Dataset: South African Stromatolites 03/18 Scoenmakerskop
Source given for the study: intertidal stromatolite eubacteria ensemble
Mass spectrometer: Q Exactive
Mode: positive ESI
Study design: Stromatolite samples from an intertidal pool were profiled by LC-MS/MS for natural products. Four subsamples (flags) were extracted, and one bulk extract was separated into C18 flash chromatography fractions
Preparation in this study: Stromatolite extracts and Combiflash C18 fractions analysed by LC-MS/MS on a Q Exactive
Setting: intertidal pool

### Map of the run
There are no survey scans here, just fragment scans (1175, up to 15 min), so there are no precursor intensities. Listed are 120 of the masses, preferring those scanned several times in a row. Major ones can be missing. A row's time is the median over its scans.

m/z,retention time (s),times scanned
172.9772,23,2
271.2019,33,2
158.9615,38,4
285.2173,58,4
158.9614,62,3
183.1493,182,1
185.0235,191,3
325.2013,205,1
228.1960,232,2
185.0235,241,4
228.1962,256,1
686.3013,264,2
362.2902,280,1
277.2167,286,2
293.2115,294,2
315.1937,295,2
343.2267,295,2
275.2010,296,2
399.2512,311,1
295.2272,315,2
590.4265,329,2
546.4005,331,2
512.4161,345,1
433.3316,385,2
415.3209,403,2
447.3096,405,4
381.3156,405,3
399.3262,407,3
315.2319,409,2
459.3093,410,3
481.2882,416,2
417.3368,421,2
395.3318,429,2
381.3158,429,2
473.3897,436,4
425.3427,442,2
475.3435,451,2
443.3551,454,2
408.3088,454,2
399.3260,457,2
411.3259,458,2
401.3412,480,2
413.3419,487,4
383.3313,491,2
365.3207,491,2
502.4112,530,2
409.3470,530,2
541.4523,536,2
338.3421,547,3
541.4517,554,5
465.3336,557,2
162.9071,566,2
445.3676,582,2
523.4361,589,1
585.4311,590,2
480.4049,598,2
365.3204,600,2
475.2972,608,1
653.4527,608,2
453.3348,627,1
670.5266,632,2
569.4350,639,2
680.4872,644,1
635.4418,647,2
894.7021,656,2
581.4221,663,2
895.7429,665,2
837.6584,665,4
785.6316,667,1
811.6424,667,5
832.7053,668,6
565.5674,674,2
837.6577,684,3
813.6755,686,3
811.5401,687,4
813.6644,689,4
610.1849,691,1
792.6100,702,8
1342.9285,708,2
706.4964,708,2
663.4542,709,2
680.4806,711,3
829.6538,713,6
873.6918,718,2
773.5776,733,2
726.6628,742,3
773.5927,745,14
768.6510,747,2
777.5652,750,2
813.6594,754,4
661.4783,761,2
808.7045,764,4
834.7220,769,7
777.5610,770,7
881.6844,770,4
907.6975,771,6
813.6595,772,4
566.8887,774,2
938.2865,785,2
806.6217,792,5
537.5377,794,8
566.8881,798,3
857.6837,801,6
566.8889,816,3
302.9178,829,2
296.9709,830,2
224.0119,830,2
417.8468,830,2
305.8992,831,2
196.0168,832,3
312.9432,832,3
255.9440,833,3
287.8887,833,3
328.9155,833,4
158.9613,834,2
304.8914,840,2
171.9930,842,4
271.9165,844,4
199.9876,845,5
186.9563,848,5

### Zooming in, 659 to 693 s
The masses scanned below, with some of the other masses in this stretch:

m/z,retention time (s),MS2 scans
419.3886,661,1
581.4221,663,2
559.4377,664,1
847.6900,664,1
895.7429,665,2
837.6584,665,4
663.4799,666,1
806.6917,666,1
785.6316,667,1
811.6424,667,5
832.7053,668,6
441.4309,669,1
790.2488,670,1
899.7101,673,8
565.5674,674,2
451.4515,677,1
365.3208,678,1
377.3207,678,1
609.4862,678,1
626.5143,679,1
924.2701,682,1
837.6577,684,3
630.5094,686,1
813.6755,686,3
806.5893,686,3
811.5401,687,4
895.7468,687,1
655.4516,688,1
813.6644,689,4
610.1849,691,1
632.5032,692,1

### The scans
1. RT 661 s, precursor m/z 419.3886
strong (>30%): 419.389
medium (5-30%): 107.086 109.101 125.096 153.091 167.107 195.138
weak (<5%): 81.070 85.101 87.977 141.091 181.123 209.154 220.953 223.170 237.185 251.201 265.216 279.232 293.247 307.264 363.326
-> Ion formula probably C28H51O2+. (p = 0.53).
Peak assignments:
  81.070 = C6H9+
  85.101 = C6H13+
  107.086 = C8H11+
  109.101 = C8H13+
  125.096 = C8H13O+
  141.091 = C8H13O2+
  153.091 = C9H13O2+
  167.107 = C10H15O2+
  181.123 = C11H17O2+
  195.138 = C12H19O2+
  209.154 = C13H21O2+
  223.170 = C14H23O2+ (C14H28 lost)
  237.185 = C15H25O2+ (C13H26 lost)
  251.201 = C16H27O2+ (C12H24 lost)
  265.216 = C17H29O2+ (C11H22 lost)
  279.232 = C18H31O2+ (C10H20 lost)
  293.247 = C19H33O2+ (C9H18 lost)
  307.264 = C20H35O2+ (C8H16 lost)
  363.326 = C24H43O2+ (C4H8 lost)
  419.389 = precursor

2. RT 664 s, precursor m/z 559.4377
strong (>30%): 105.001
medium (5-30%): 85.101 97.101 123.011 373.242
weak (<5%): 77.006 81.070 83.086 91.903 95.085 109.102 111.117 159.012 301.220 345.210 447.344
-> Level 4: C32H62O5S | [M+H]+.
Peak assignments:
  77.006 = C2H5OS+
  81.070 = C6H9+
  85.101 = C6H13+
  97.101 = C7H13+
  105.001 = C3H5O2S+
  111.117 = C8H15+
  123.011 = C3H7O3S+
  345.210 = C18H33O4S+
  373.242 = C20H37O4S+ (C12H26O lost)

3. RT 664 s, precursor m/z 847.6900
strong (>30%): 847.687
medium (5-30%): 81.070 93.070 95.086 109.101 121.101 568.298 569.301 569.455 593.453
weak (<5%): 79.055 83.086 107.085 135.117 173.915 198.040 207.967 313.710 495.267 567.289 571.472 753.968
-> Likely formula C47H92NO8P ([M+NH4]+, ion C47H96N2O8P+). (p = 0.71).
Peak assignments:
  79.055 = C6H7+
  81.070 = C6H9+
  83.086 = C6H11+
  93.070 = C7H9+
  95.086 = C7H11+
  107.085 = C8H11+
  109.101 = C8H13+
  121.101 = C9H13+
  135.117 = C10H15+
  198.040 = C8H8NO5+
  593.453 = C32H66O7P+
  847.687 = precursor

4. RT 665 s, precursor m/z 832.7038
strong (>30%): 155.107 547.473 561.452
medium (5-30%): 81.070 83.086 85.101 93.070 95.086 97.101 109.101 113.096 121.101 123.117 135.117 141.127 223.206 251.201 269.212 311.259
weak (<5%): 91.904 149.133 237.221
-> Ion formula probably C51H94NO7+.
Peak assignments:
  81.070 = C6H9+
  83.086 = C6H11+
  85.101 = C6H13+
  93.070 = C7H9+
  95.086 = C7H11+
  97.101 = C7H13+
  109.101 = C8H13+
  113.096 = C7H13O+
  121.101 = C9H13+
  123.117 = C9H15+
  135.117 = C10H15+
  141.127 = C9H17O+
  149.133 = C11H17+
  155.107 = C9H15O2+
  223.206 = C15H27O+
  237.221 = C16H29O+
  251.201 = C16H27O2+
  269.212 = C16H29O3+
  311.259 = C19H35O3+
  547.473 = C35H63O4+
  561.452 = C35H61O5+

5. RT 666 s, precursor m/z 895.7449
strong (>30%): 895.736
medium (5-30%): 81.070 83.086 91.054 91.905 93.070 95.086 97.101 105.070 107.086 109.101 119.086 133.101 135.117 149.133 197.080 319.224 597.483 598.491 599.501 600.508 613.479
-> Small ions: 149.133 C11H17+, 135.117 C10H15+, 133.101 C10H13+, 119.086 C9H11+, 109.101 C8H13+, 107.086 C8H11+, 105.070 C8H9+, 97.101 C7H13+, 95.086 C7H11+, 93.070 C7H9+, 91.054 C7H7+, 83.086 C6H11+, 81.070 C6H9+. Possible markers: 91.054 (benzyl or tropylium). No confident formula. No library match.

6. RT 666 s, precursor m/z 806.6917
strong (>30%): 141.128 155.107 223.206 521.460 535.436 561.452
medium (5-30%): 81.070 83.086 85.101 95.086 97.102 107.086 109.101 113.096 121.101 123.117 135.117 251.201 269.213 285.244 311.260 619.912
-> Small ions: 155.107 C9H15O2+, 141.128 C9H17O+, 135.117 C10H15+, 123.117 C9H15+, 121.101 C9H13+, 113.096 C7H13O+, 109.101 C8H13+, 97.102 C7H13+, 95.086 C7H11+, 85.101 C6H13+, 83.086 C6H11+, 81.070 C6H9+. No confident formula. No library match.

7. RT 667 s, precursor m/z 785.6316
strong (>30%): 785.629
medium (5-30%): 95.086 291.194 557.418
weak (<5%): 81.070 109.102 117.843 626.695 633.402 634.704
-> Small ions: 109.102 C8H13+, 95.086 C7H11+, 81.070 C6H9+. No confident formula. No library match.

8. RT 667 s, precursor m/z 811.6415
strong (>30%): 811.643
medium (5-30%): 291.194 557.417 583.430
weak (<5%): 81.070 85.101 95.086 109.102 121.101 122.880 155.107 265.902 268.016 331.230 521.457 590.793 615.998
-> Small ions: 155.107 C9H15O2+, 121.101 C9H13+, 109.102 C8H13+, 95.086 C7H11+, 85.101 C6H13+, 81.070 C6H9+. No confident formula. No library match.

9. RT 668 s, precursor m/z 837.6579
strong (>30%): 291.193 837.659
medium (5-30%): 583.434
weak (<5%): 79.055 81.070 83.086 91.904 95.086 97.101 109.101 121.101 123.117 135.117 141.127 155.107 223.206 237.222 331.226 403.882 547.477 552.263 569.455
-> Ion formula probably C51H90NaO7+.
Peak assignments:
  79.055 = C6H7+
  81.070 = C6H9+
  83.086 = C6H11+
  95.086 = C7H11+
  97.101 = C7H13+
  121.101 = C9H13+
  135.117 = C10H15+
  155.107 = C9H15O2+
  223.206 = C15H27O+
  237.222 = C16H29O+
  291.193 = C16H28NaO3+
  583.434 = C35H60NaO5+
  837.659 = precursor

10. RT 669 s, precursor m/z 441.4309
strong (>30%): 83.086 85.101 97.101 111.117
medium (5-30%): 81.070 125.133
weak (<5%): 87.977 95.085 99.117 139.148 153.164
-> The ion is C28H57O3+. (p = 0.97).
Peak assignments:
  81.070 = C6H9+
  83.086 = C6H11+
  85.101 = C6H13+
  97.101 = C7H13+
  111.117 = C8H15+
  125.133 = C9H17+
  139.148 = C10H19+

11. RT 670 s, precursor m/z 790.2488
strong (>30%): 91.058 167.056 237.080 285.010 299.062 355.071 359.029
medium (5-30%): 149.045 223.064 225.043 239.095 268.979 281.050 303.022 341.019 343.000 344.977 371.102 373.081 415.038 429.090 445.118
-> Reads as siloxane background ion. (p = 0.95)

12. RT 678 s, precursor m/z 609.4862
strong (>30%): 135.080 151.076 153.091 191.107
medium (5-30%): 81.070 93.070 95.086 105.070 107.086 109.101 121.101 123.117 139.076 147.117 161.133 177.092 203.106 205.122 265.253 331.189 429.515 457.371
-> Ion formula probably C40H65O4+. This ion alone may not settle the call. (p = 0.58).
Peak assignments:
  81.070 = C6H9+
  93.070 = C7H9+
  95.086 = C7H11+
  105.070 = C8H9+
  107.086 = C8H11+
  109.101 = C8H13+
  121.101 = C9H13+
  123.117 = C9H15+
  135.080 = C9H11O+
  139.076 = C8H11O2+
  147.117 = C11H15+
  151.076 = C9H11O2+
  153.091 = C9H13O2+
  161.133 = C12H17+
  191.107 = C12H15O2+
  203.106 = C13H15O2+
  205.122 = C13H17O2+
  265.253 = C18H33O+

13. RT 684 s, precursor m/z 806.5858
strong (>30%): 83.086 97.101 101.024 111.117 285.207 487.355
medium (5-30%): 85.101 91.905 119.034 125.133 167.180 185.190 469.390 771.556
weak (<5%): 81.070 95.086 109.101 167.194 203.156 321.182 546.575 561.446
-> Small ions: 167.180 C12H23+, 125.133 C9H17+, 119.034 C4H7O4+, 111.117 C8H15+, 101.024 C4H5O3+, 97.101 C7H13+, 85.101 C6H13+, 83.086 C6H11+. No confident formula. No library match.

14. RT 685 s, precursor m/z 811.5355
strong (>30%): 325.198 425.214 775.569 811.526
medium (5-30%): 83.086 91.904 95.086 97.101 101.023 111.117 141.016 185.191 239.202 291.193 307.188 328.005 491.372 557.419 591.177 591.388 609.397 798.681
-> Small ions: 111.117 C8H15+, 101.023 C4H5O3+, 97.101 C7H13+, 95.086 C7H11+, 83.086 C6H11+. No confident formula. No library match.

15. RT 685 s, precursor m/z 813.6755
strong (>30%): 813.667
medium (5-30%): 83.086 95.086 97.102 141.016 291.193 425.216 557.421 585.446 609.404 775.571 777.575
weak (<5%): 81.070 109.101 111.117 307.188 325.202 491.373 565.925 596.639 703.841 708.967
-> Small ions: 111.117 C8H15+, 109.101 C8H13+, 97.102 C7H13+, 95.086 C7H11+, 83.086 C6H11+, 81.070 C6H9+. No confident formula. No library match.

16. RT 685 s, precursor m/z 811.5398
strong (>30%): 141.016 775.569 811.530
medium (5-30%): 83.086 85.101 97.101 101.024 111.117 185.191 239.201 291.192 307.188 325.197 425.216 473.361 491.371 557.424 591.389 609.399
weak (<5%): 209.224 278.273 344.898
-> Small ions: 111.117 C8H15+, 101.024 C4H5O3+, 97.101 C7H13+, 85.101 C6H13+, 83.086 C6H11+. No confident formula. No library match.

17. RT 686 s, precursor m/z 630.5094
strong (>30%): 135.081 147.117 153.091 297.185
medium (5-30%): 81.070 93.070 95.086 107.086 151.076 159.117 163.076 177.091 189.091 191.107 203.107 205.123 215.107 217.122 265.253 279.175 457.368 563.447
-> Ion formula probably C39H68NO5+.
Peak assignments:
  81.070 = C6H9+
  93.070 = C7H9+
  95.086 = C7H11+
  107.086 = C8H11+
  135.081 = C9H11O+
  147.117 = C11H15+
  151.076 = C9H11O2+
  153.091 = C9H13O2+
  159.117 = C12H15+
  163.076 = C10H11O2+
  177.091 = C11H13O2+
  189.091 = C12H13O2+
  191.107 = C12H15O2+
  203.107 = C13H15O2+
  205.123 = C13H17O2+
  215.107 = C14H15O2+
  217.122 = C14H17O2+
  265.253 = C18H33O+
  279.175 = C20H23O+
  297.185 = C20H25O2+
  457.368 = C30H49O3+ (C9H19NO2 lost)
  563.447 = C38H59O3+

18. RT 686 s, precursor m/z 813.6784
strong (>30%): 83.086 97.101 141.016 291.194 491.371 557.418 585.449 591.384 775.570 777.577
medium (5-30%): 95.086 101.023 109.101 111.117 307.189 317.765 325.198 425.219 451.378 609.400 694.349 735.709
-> Small ions: 111.117 C8H15+, 109.101 C8H13+, 101.023 C4H5O3+, 97.101 C7H13+, 95.086 C7H11+, 83.086 C6H11+. No confident formula. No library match.

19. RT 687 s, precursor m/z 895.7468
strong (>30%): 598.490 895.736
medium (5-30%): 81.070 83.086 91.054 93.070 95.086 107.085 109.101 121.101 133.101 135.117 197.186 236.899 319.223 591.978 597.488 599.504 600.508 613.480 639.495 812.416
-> Small ions: 135.117 C10H15+, 133.101 C10H13+, 121.101 C9H13+, 109.101 C8H13+, 107.085 C8H11+, 95.086 C7H11+, 93.070 C7H9+, 91.054 C7H7+, 83.086 C6H11+, 81.070 C6H9+. Possible markers: 91.054 (benzyl or tropylium). No confident formula. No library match.

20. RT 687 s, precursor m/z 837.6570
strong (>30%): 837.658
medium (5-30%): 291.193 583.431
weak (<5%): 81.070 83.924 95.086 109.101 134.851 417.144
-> Small ions: 109.101 C8H13+, 95.086 C7H11+, 81.070 C6H9+. No confident formula. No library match.

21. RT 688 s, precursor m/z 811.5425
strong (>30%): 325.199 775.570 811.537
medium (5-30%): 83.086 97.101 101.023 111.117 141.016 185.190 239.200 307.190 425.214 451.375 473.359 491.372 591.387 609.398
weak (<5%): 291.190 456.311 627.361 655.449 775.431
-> Small ions: 111.117 C8H15+, 101.023 C4H5O3+, 97.101 C7H13+, 83.086 C6H11+. No confident formula. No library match.

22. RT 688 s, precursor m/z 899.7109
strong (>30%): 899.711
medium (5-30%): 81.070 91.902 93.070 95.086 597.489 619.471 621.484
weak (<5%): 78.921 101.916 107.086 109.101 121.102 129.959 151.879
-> Ion formula probably C57H96NaO6+. (p = 0.75).
Peak assignments:
  81.070 = C6H9+
  93.070 = C7H9+
  95.086 = C7H11+
  107.086 = C8H11+
  109.101 = C8H13+
  121.102 = C9H13+
  597.489 = C39H65O4+
  899.711 = precursor

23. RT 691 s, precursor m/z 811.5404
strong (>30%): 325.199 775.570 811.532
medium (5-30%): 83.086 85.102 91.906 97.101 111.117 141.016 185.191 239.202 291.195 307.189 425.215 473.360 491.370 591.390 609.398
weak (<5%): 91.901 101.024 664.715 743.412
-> Small ions: 111.117 C8H15+, 101.024 C4H5O3+, 97.101 C7H13+, 85.102 C6H13+, 83.086 C6H11+. No confident formula. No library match.

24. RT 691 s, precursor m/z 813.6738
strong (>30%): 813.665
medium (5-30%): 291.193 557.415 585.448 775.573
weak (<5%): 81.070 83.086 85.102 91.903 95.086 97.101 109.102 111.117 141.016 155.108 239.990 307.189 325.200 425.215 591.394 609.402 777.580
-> Small ions: 111.117 C8H15+, 109.102 C8H13+, 97.101 C7H13+, 95.086 C7H11+, 85.102 C6H13+, 83.086 C6H11+, 81.070 C6H9+. No confident formula. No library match.

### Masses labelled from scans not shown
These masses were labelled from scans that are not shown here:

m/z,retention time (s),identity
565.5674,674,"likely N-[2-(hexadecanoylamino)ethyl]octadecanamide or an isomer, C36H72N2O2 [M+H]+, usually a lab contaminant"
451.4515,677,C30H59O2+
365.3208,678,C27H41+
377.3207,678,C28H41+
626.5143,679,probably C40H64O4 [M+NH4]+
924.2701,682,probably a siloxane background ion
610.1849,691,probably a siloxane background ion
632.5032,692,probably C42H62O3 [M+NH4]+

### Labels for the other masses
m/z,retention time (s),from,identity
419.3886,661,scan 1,tentatively C28H51O2+
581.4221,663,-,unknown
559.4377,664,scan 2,probably C32H62O5S [M+H]+
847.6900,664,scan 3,probably C47H92NO8P [M+NH4]+
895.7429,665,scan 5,unknown
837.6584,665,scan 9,tentatively C51H90NaO7+
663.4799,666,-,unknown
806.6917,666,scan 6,unknown
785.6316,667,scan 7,unknown
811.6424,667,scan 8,unknown
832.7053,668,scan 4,tentatively C51H94NO7+
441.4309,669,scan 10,C28H57O3+
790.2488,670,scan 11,probably a siloxane background ion
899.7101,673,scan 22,tentatively C57H96NaO6+
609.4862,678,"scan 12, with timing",probably [M+H]+ of the molecule that gives 626.5143 (C40H64O4)
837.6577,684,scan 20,unknown
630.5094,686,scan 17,tentatively C39H68NO5+
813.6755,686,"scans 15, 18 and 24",unknown
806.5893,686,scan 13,unknown
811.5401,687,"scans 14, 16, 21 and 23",unknown
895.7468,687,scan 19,unknown
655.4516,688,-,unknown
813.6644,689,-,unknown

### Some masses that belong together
- At 679 s, 2 masses probably come from one molecule, C40H64O4: 626.5143 [M+NH4]+ and 609.4862 [M+H]+.